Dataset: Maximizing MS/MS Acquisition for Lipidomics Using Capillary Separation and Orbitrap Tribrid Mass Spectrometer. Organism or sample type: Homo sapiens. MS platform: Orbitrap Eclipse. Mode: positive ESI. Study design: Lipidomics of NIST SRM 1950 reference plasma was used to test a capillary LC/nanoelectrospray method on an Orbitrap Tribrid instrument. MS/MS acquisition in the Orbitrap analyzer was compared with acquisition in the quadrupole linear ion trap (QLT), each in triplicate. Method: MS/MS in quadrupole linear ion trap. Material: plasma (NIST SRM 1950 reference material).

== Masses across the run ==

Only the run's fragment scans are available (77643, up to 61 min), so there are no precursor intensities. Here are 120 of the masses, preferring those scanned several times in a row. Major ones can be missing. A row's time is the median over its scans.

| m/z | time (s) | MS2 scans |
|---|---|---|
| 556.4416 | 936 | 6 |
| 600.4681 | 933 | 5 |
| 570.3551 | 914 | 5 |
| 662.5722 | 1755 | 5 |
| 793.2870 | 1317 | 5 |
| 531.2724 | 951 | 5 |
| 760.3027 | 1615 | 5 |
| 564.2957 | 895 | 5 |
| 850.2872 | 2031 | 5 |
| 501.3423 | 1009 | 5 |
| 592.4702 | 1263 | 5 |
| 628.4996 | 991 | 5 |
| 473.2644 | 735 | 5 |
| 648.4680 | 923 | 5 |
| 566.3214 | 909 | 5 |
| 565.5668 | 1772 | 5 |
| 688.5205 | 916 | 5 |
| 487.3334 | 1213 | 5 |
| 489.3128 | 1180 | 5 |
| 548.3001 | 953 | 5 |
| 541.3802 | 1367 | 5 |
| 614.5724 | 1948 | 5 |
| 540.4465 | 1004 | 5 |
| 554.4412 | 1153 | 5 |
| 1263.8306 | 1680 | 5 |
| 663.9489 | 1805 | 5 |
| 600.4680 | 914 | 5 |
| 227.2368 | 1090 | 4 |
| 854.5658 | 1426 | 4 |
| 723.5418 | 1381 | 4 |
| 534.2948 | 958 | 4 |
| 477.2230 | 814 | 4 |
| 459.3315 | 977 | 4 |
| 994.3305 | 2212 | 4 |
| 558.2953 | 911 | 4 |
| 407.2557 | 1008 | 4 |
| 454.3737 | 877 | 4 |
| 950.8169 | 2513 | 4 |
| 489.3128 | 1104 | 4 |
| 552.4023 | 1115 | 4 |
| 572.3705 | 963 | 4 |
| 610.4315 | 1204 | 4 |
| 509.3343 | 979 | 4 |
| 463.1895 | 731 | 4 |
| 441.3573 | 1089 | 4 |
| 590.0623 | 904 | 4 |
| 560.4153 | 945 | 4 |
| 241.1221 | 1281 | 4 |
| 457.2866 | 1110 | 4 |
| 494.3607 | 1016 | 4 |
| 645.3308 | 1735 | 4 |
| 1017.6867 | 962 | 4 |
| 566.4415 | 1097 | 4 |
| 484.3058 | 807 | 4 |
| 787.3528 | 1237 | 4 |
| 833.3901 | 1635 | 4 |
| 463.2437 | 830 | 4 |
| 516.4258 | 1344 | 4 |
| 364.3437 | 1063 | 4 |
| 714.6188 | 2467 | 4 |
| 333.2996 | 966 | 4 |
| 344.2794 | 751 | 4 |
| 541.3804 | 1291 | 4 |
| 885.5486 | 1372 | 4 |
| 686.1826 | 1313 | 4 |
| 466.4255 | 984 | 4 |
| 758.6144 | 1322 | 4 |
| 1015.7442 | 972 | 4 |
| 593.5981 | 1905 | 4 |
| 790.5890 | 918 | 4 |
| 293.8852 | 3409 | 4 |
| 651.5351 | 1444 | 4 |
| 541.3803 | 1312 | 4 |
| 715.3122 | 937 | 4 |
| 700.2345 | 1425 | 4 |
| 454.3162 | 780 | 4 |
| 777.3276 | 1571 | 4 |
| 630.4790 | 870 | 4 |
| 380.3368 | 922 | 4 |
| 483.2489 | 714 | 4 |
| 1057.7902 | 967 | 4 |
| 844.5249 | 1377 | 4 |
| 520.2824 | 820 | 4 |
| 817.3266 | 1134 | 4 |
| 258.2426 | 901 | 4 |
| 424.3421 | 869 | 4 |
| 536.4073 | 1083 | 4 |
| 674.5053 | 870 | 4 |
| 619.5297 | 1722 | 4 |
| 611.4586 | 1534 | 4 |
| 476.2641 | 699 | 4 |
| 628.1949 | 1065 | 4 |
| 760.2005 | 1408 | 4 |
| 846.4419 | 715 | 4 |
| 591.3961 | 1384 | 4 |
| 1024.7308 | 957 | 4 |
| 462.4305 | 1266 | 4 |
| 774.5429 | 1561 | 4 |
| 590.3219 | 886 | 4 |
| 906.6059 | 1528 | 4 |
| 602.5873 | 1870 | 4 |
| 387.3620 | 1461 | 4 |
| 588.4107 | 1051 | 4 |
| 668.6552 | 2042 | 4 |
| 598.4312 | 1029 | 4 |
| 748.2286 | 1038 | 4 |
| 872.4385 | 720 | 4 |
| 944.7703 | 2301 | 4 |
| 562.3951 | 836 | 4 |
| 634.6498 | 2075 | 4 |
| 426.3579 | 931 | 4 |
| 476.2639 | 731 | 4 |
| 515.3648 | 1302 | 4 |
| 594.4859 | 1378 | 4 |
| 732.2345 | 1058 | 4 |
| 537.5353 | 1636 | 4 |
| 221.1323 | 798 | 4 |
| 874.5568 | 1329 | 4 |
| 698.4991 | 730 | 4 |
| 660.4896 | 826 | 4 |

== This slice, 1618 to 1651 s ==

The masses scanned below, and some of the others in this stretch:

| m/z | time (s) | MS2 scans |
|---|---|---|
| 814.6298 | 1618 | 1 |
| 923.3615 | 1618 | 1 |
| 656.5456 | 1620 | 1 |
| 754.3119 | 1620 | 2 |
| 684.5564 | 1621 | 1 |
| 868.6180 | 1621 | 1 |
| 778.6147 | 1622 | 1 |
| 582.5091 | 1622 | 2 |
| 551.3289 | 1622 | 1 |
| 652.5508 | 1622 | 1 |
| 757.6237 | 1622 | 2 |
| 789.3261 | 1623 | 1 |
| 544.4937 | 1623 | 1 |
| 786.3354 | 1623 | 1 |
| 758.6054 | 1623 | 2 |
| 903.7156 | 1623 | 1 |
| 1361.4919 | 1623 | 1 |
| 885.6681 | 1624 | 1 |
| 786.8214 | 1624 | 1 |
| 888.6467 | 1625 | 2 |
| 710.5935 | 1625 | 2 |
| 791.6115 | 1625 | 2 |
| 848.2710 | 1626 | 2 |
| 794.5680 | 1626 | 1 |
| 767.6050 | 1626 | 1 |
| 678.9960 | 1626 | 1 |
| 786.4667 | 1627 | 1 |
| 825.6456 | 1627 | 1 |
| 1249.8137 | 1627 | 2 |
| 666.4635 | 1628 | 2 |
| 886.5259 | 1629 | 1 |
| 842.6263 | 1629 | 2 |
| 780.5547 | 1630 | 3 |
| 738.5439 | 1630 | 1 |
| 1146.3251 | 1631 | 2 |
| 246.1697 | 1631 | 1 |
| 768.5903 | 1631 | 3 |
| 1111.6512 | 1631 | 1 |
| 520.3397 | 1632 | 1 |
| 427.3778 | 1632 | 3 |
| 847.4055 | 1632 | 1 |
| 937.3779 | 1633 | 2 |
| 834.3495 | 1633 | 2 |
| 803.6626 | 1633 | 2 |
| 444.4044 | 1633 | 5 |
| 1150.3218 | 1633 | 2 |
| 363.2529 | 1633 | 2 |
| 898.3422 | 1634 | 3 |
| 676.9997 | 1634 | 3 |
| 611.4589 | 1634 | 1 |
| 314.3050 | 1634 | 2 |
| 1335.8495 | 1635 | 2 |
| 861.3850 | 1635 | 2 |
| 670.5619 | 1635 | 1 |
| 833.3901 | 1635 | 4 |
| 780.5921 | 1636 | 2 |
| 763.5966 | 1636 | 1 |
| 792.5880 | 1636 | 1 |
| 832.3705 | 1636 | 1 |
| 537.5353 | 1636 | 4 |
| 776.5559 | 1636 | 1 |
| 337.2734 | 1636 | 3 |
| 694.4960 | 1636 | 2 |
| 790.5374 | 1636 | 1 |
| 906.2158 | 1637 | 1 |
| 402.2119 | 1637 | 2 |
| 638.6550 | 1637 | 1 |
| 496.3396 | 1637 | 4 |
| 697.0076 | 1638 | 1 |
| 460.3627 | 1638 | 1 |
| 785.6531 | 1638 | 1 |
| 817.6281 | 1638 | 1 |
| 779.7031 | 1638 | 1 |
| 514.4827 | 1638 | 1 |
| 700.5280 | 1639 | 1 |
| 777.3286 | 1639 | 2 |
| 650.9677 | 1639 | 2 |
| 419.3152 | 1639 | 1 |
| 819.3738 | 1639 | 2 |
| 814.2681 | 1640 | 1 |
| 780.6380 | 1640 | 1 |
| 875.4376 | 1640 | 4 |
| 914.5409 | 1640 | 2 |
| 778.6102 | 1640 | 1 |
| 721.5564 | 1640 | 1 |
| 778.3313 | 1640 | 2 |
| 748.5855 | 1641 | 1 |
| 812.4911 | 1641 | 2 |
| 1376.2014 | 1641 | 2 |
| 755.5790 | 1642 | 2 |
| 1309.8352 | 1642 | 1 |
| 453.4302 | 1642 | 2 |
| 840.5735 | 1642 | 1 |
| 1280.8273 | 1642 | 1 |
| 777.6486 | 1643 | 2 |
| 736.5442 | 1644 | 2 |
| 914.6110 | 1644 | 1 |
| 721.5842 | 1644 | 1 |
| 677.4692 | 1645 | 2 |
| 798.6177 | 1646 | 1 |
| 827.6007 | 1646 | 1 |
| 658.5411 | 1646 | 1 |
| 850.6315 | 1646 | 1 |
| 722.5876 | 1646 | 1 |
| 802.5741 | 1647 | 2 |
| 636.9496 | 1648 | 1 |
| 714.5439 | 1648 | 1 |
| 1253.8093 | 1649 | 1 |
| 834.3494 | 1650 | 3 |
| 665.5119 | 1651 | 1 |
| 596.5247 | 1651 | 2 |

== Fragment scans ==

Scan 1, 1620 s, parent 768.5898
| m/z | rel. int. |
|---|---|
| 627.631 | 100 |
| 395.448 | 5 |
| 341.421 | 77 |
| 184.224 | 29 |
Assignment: A weak lead: PC 36:2, C44H84NO8P, [M+H-H2O]+. Much of the strong signal is not assigned to this ion.

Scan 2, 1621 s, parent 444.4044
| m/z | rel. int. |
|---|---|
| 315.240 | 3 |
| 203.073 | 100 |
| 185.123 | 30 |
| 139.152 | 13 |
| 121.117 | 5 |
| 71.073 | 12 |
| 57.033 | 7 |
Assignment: Tentative composition C26H54NO4+. A better scan would help confirm this.

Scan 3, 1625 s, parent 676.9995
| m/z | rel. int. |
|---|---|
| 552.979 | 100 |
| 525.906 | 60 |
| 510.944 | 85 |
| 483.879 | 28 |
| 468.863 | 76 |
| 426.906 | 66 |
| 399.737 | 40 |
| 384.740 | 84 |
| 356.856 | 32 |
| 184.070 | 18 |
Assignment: Likely inorganic or metal-containing ion.

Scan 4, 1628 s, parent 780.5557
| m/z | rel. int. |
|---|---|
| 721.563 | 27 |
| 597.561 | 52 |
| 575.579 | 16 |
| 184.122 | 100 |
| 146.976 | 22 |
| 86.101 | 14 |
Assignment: Tentative composition C44H79NO8P+. A better scan would help confirm this. Much of the strong signal is not assigned to this ion.

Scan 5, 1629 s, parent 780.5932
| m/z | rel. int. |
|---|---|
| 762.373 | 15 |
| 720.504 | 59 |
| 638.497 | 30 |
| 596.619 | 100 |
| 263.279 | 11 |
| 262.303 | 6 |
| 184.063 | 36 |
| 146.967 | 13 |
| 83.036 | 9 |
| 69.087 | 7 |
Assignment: Tentative composition C45H83NO7P+. A better scan would help confirm this.

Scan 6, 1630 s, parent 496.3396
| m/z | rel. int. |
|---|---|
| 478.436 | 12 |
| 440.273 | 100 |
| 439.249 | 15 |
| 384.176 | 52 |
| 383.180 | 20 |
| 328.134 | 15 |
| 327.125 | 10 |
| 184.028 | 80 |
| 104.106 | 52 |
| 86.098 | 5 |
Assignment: Tentative composition C24H51NO7P+.

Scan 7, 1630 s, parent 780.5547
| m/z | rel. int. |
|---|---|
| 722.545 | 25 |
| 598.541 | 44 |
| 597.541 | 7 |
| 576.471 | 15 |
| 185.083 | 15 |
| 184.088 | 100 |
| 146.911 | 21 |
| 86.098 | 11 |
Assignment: Probably PC 36:5, C44H79NO8P, as [M]+.
Peaks: 185.083: C12H11NO+•; 576.471: C36H64O5+•; 598.541: C36H72NO5+; 722.545: C42H77NO6P+ (loss of C2H2O2)

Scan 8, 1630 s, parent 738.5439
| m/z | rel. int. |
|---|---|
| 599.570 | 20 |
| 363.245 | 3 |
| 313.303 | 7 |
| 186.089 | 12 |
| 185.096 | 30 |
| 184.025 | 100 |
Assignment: The ion is C42H77NO7P+. A better scan would help confirm this.

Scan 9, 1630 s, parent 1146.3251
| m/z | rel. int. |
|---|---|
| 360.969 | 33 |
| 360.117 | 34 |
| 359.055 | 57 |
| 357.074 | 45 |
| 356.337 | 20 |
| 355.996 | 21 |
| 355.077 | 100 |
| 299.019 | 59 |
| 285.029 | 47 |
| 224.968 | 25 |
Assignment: Likely siloxane background ion. A better scan would help confirm this.

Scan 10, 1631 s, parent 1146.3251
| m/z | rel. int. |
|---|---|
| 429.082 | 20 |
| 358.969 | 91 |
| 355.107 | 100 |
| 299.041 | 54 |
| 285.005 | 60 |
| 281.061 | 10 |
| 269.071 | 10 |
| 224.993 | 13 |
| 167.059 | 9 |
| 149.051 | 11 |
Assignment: Likely siloxane background ion. A better scan would help confirm this.

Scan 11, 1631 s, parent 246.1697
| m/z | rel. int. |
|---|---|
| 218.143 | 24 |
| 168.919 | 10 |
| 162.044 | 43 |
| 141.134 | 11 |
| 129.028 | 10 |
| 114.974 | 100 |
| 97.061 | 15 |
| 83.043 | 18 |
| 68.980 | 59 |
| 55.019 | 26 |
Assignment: Tentative composition C12H24NO4+. Much of the strong signal is not assigned to this ion.

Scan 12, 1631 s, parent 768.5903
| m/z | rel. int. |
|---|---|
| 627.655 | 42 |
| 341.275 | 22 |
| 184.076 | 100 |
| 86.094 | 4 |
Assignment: The ion is C44H83NO7P+. Likely class: Glycerophospholipids.
Peaks: 184.076: C12H10NO+

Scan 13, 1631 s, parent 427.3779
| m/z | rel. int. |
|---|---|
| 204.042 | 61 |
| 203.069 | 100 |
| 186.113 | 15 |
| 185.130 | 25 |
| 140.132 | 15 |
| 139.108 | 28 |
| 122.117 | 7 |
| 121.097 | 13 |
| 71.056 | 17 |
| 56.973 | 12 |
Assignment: Tentative composition C26H51O4+.

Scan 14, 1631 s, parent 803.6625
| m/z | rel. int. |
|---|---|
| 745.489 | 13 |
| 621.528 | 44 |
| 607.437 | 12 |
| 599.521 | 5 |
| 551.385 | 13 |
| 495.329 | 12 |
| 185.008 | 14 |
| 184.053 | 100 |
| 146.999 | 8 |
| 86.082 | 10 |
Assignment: Tentative composition C45H92N2O7P+. A better scan would help confirm this.

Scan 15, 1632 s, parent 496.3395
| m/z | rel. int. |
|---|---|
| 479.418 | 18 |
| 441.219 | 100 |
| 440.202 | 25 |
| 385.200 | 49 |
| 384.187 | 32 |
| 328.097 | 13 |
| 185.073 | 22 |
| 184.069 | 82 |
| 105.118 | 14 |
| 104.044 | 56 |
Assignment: Tentative composition C24H51NO7P+. Much of the strong signal is not assigned to this ion.

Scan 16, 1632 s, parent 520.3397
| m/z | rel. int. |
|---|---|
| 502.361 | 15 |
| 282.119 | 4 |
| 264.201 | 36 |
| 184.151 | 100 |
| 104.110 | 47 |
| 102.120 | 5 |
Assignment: Tentative composition C26H51NO7P+. Much of the strong signal is not assigned to this ion.

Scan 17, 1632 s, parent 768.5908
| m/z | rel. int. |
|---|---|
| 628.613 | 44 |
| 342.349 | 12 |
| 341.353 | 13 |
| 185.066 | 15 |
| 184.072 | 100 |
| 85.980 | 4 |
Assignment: [M+H]+ of PC O-36:4, C44H82NO7P (rule-based lipid annotation).
Peaks: 184.072: C5H15NO4P+

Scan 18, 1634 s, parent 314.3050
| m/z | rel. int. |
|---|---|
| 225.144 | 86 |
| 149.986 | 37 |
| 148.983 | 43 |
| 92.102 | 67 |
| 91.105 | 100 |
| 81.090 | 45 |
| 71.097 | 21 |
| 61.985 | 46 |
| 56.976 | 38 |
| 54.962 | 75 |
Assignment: Tentative composition C19H40NO2+. Much of the strong signal is not assigned to this ion.

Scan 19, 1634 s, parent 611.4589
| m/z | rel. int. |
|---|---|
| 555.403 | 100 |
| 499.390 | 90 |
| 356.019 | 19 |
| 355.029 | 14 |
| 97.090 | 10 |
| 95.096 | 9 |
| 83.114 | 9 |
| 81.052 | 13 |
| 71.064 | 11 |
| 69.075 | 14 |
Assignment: No formula scored well. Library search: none.

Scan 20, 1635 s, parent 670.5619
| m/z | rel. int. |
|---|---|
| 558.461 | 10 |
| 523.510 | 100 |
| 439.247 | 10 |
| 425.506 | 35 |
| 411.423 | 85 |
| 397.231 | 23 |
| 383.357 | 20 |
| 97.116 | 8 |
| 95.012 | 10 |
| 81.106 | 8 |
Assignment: Tentative composition C39H76NO7+.

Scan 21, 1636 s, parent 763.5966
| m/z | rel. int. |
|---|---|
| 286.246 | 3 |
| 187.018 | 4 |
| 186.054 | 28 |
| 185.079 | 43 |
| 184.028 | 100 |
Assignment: A weak lead: PC 33:1, C41H80NO8P, [M+NH4]+.
Peaks: 184.028: C8H9O3P+•; 186.054: C11H8NO2+

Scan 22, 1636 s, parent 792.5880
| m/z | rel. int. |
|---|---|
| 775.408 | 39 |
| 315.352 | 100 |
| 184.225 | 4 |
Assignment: Tentative composition C46H83NO7P+. A better scan would help confirm this. Much of the strong signal is not assigned to this ion.

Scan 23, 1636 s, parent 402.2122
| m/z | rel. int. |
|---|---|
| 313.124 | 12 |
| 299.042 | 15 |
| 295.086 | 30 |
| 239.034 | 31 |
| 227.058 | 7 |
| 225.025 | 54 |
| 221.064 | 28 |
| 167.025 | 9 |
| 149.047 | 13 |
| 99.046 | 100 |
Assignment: Likely siloxane background ion. A better scan would help confirm this.

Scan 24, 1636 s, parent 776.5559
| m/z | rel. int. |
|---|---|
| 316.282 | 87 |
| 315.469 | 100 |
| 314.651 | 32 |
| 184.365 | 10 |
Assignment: Tentative composition C45H79NO7P+. A better scan would help confirm this. Much of the strong signal is not assigned to this ion.

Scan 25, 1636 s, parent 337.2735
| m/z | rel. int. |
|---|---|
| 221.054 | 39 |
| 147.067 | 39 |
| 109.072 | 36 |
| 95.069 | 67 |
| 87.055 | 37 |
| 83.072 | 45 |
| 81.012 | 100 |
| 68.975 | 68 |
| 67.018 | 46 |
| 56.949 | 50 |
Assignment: No formula scored well. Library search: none.

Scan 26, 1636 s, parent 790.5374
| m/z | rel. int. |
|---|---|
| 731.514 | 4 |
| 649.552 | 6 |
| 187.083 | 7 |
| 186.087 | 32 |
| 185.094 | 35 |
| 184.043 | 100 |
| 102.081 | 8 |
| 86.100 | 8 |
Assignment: Tentative composition C43H78NNaO8P+. Another ion of the same compound would help confirm this.

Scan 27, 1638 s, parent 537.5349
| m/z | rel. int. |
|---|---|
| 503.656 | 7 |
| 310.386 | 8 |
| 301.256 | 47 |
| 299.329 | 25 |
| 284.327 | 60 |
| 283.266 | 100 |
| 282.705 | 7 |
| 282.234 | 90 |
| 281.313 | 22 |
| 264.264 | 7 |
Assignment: The ion is C34H69N2O2+. A better scan would help confirm this. Much of the strong signal is not assigned to this ion.

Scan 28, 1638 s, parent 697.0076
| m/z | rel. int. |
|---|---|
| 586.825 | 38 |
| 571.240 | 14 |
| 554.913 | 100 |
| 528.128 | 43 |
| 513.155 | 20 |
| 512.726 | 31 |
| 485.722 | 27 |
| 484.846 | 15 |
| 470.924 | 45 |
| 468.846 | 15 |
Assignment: Likely inorganic or metal-containing ion.

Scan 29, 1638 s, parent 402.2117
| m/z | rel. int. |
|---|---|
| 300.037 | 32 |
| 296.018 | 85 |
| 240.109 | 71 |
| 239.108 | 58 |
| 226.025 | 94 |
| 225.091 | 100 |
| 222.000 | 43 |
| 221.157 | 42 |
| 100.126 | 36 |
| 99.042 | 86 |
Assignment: Likely siloxane background ion. A better scan would help confirm this.

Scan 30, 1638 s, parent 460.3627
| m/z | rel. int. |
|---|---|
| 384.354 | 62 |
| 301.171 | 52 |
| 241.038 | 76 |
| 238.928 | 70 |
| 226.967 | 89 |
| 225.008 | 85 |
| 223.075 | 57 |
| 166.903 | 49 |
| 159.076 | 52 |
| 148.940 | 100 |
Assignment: No formula scored well. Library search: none.

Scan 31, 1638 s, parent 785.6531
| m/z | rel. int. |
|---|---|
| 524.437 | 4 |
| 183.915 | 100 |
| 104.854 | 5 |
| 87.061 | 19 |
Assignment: Tentative composition C45H90N2O6P+. Much of the strong signal is not assigned to this ion.

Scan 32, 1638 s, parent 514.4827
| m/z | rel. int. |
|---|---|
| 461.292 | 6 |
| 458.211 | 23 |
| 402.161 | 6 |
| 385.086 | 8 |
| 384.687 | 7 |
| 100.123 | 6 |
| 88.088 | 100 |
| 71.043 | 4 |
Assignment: Tentative composition C31H64NO4+.

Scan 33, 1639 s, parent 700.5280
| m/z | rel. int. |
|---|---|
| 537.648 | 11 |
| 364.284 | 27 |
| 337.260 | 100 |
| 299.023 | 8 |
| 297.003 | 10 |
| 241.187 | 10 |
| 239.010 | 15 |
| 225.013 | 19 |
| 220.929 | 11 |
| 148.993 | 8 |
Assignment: A weak lead: PE 34:1, C39H76NO8P, [M+H-H2O]+.
Peaks: 239.010: C10H8O5P+; 337.260: C20H35NO3+•; 364.284: C22H38NO3+

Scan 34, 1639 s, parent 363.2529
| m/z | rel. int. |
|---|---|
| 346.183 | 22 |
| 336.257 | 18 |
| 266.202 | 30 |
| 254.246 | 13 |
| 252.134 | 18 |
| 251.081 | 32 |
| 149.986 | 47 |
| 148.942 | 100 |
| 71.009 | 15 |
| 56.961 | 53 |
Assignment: Tentative composition C22H35O4+. Much of the strong signal is not assigned to this ion.

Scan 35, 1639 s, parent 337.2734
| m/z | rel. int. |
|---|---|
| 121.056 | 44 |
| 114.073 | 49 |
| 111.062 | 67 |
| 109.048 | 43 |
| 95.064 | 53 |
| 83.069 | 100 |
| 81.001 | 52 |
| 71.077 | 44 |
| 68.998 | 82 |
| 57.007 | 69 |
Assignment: No formula scored well. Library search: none.

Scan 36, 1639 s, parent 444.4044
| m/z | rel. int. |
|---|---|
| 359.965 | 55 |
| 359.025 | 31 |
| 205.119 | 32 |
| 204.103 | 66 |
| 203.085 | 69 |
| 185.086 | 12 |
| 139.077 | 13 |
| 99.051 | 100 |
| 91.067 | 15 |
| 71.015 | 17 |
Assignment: The ion is C26H54NO4+. A better scan would help confirm this. Much of the strong signal is not assigned to this ion.

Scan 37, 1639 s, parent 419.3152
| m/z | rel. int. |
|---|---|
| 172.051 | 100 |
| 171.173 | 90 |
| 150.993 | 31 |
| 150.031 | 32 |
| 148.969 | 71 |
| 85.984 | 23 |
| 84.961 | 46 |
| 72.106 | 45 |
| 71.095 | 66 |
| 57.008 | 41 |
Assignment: Tentative composition C26H43O4+. Much of the strong signal is not assigned to this ion.

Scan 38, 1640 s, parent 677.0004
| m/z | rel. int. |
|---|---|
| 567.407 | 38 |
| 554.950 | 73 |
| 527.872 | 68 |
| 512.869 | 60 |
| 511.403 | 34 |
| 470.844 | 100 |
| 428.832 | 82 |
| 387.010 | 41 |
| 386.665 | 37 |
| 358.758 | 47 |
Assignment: Likely inorganic or metal-containing ion.

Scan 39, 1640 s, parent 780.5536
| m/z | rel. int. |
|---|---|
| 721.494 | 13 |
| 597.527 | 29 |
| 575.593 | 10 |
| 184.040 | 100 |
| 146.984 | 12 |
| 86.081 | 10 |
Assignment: Tentative composition C44H79NO8P+. A better scan would help confirm this.

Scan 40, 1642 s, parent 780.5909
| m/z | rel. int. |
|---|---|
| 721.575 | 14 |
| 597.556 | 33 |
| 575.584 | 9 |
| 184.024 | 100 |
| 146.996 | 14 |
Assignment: Tentative composition C45H83NO7P+.

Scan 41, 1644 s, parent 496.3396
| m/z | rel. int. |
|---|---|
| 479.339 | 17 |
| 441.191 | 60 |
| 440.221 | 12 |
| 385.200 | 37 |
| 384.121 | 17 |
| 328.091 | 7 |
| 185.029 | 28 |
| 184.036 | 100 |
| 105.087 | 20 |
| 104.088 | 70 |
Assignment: Tentative composition C24H51NO7P+. Much of the strong signal is not assigned to this ion.

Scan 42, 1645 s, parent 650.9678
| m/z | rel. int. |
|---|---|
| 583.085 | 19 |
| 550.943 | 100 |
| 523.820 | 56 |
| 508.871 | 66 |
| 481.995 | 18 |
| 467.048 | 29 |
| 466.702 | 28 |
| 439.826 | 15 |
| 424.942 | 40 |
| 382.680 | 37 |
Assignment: Likely inorganic or metal-containing ion.

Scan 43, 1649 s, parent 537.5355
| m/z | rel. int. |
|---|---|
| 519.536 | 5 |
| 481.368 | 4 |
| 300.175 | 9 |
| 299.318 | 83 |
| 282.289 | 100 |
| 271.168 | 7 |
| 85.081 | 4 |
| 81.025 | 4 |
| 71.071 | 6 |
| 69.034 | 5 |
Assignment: The ion is C34H69N2O2+. A better scan would help confirm this.

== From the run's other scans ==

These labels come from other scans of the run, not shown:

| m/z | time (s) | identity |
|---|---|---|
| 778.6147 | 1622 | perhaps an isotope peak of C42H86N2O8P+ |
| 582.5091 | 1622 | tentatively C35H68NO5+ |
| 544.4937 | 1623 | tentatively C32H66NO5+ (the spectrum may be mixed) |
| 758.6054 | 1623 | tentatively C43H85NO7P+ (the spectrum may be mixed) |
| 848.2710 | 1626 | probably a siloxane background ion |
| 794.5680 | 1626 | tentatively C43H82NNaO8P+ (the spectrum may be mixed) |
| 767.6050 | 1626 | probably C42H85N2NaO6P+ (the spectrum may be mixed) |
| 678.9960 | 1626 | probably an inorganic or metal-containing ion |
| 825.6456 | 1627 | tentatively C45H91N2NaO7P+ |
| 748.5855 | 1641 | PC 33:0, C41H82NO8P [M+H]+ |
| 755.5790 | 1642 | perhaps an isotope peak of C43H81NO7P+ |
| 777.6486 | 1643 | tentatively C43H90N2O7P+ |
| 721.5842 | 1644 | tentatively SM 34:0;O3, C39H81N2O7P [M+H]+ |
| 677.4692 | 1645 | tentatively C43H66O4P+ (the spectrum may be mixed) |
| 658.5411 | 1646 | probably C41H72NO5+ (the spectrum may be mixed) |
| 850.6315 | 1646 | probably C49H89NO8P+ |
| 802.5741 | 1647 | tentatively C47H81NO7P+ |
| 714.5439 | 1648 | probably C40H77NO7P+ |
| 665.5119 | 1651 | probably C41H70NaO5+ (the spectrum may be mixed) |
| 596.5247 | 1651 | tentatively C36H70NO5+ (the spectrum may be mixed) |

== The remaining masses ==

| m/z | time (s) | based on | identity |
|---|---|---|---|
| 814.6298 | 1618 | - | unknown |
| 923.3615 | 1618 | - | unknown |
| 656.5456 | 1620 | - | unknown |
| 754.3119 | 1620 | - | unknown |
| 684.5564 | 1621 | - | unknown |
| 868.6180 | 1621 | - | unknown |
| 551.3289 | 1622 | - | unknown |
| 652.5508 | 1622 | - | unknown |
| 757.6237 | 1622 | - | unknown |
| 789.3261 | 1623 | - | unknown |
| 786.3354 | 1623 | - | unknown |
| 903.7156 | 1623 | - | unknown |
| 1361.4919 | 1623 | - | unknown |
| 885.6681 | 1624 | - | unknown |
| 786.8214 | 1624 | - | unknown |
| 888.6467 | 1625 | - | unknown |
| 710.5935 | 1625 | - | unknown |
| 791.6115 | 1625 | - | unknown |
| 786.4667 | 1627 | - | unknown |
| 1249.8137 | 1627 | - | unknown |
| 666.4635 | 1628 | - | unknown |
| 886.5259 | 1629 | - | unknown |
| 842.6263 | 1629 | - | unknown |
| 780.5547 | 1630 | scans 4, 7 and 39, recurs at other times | likely PC 36:5, C44H79NO8P [M]+ (perhaps background, or a peak's tail) |
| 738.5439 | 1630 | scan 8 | probably C42H77NO7P+ |
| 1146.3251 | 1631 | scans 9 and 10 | probably a siloxane background ion |
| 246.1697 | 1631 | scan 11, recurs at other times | tentatively C12H24NO4+ (the spectrum may be mixed) (perhaps background, or a peak's tail) |
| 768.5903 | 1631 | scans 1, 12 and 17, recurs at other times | PC O-36:4, C44H82NO7P [M+H]+ (perhaps background, or a peak's tail) |
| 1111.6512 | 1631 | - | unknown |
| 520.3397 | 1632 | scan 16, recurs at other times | tentatively C26H51NO7P+ (the spectrum may be mixed) (perhaps background, or a peak's tail) |
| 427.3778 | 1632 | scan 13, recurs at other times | tentatively C26H51O4+ (perhaps background, or a peak's tail) |
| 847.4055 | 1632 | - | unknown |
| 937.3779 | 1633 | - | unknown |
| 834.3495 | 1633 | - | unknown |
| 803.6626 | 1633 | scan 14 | tentatively C45H92N2O7P+ |
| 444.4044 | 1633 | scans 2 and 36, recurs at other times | tentatively C26H54NO4+ (perhaps background, or a peak's tail) |
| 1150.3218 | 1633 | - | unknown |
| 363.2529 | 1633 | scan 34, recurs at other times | tentatively C22H35O4+ (the spectrum may be mixed) (perhaps background, or a peak's tail) |
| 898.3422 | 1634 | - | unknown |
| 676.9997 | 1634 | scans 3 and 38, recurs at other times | probably an inorganic or metal-containing ion (perhaps background, or a peak's tail) |
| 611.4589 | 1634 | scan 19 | unknown |
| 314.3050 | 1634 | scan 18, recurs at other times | tentatively C19H40NO2+ (the spectrum may be mixed) (perhaps background, or a peak's tail) |
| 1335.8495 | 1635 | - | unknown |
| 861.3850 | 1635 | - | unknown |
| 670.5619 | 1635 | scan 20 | tentatively C39H76NO7+ |
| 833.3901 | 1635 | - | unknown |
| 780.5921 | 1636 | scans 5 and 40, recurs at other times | tentatively C45H83NO7P+ (perhaps background, or a peak's tail) |
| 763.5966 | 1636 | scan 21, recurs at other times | tentatively PC 33:1, C41H80NO8P [M+NH4]+ (perhaps background, or a peak's tail) |
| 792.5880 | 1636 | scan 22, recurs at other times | tentatively C46H83NO7P+ (the spectrum may be mixed) (perhaps background, or a peak's tail) |
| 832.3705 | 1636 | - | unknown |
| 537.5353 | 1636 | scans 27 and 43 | probably C34H69N2O2+ (the spectrum may be mixed) |
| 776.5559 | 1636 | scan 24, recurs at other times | tentatively C45H79NO7P+ (the spectrum may be mixed) (perhaps background, or a peak's tail) |
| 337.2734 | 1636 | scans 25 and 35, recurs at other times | unknown (perhaps background, or a peak's tail) |
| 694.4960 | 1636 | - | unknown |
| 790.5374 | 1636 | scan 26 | tentatively C43H78NNaO8P+ |
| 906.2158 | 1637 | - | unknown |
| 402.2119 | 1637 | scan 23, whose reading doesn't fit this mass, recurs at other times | unknown (perhaps background, or a peak's tail) |
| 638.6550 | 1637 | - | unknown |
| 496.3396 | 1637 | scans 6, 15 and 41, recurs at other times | tentatively C24H51NO7P+ (perhaps background, or a peak's tail) |
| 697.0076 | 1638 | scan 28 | probably an inorganic or metal-containing ion |
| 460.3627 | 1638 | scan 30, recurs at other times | unknown (perhaps background, or a peak's tail) |
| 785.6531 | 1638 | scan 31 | tentatively C45H90N2O6P+ (the spectrum may be mixed) |
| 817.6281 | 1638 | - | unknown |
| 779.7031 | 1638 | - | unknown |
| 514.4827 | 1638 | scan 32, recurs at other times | tentatively C31H64NO4+ (perhaps background, or a peak's tail) |
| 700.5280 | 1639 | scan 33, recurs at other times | tentatively PE 34:1, C39H76NO8P [M+H-H2O]+ (perhaps background, or a peak's tail) |
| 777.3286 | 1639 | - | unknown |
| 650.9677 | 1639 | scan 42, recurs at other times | probably an inorganic or metal-containing ion (perhaps background, or a peak's tail) |
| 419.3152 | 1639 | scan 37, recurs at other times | tentatively C26H43O4+ (the spectrum may be mixed) (perhaps background, or a peak's tail) |
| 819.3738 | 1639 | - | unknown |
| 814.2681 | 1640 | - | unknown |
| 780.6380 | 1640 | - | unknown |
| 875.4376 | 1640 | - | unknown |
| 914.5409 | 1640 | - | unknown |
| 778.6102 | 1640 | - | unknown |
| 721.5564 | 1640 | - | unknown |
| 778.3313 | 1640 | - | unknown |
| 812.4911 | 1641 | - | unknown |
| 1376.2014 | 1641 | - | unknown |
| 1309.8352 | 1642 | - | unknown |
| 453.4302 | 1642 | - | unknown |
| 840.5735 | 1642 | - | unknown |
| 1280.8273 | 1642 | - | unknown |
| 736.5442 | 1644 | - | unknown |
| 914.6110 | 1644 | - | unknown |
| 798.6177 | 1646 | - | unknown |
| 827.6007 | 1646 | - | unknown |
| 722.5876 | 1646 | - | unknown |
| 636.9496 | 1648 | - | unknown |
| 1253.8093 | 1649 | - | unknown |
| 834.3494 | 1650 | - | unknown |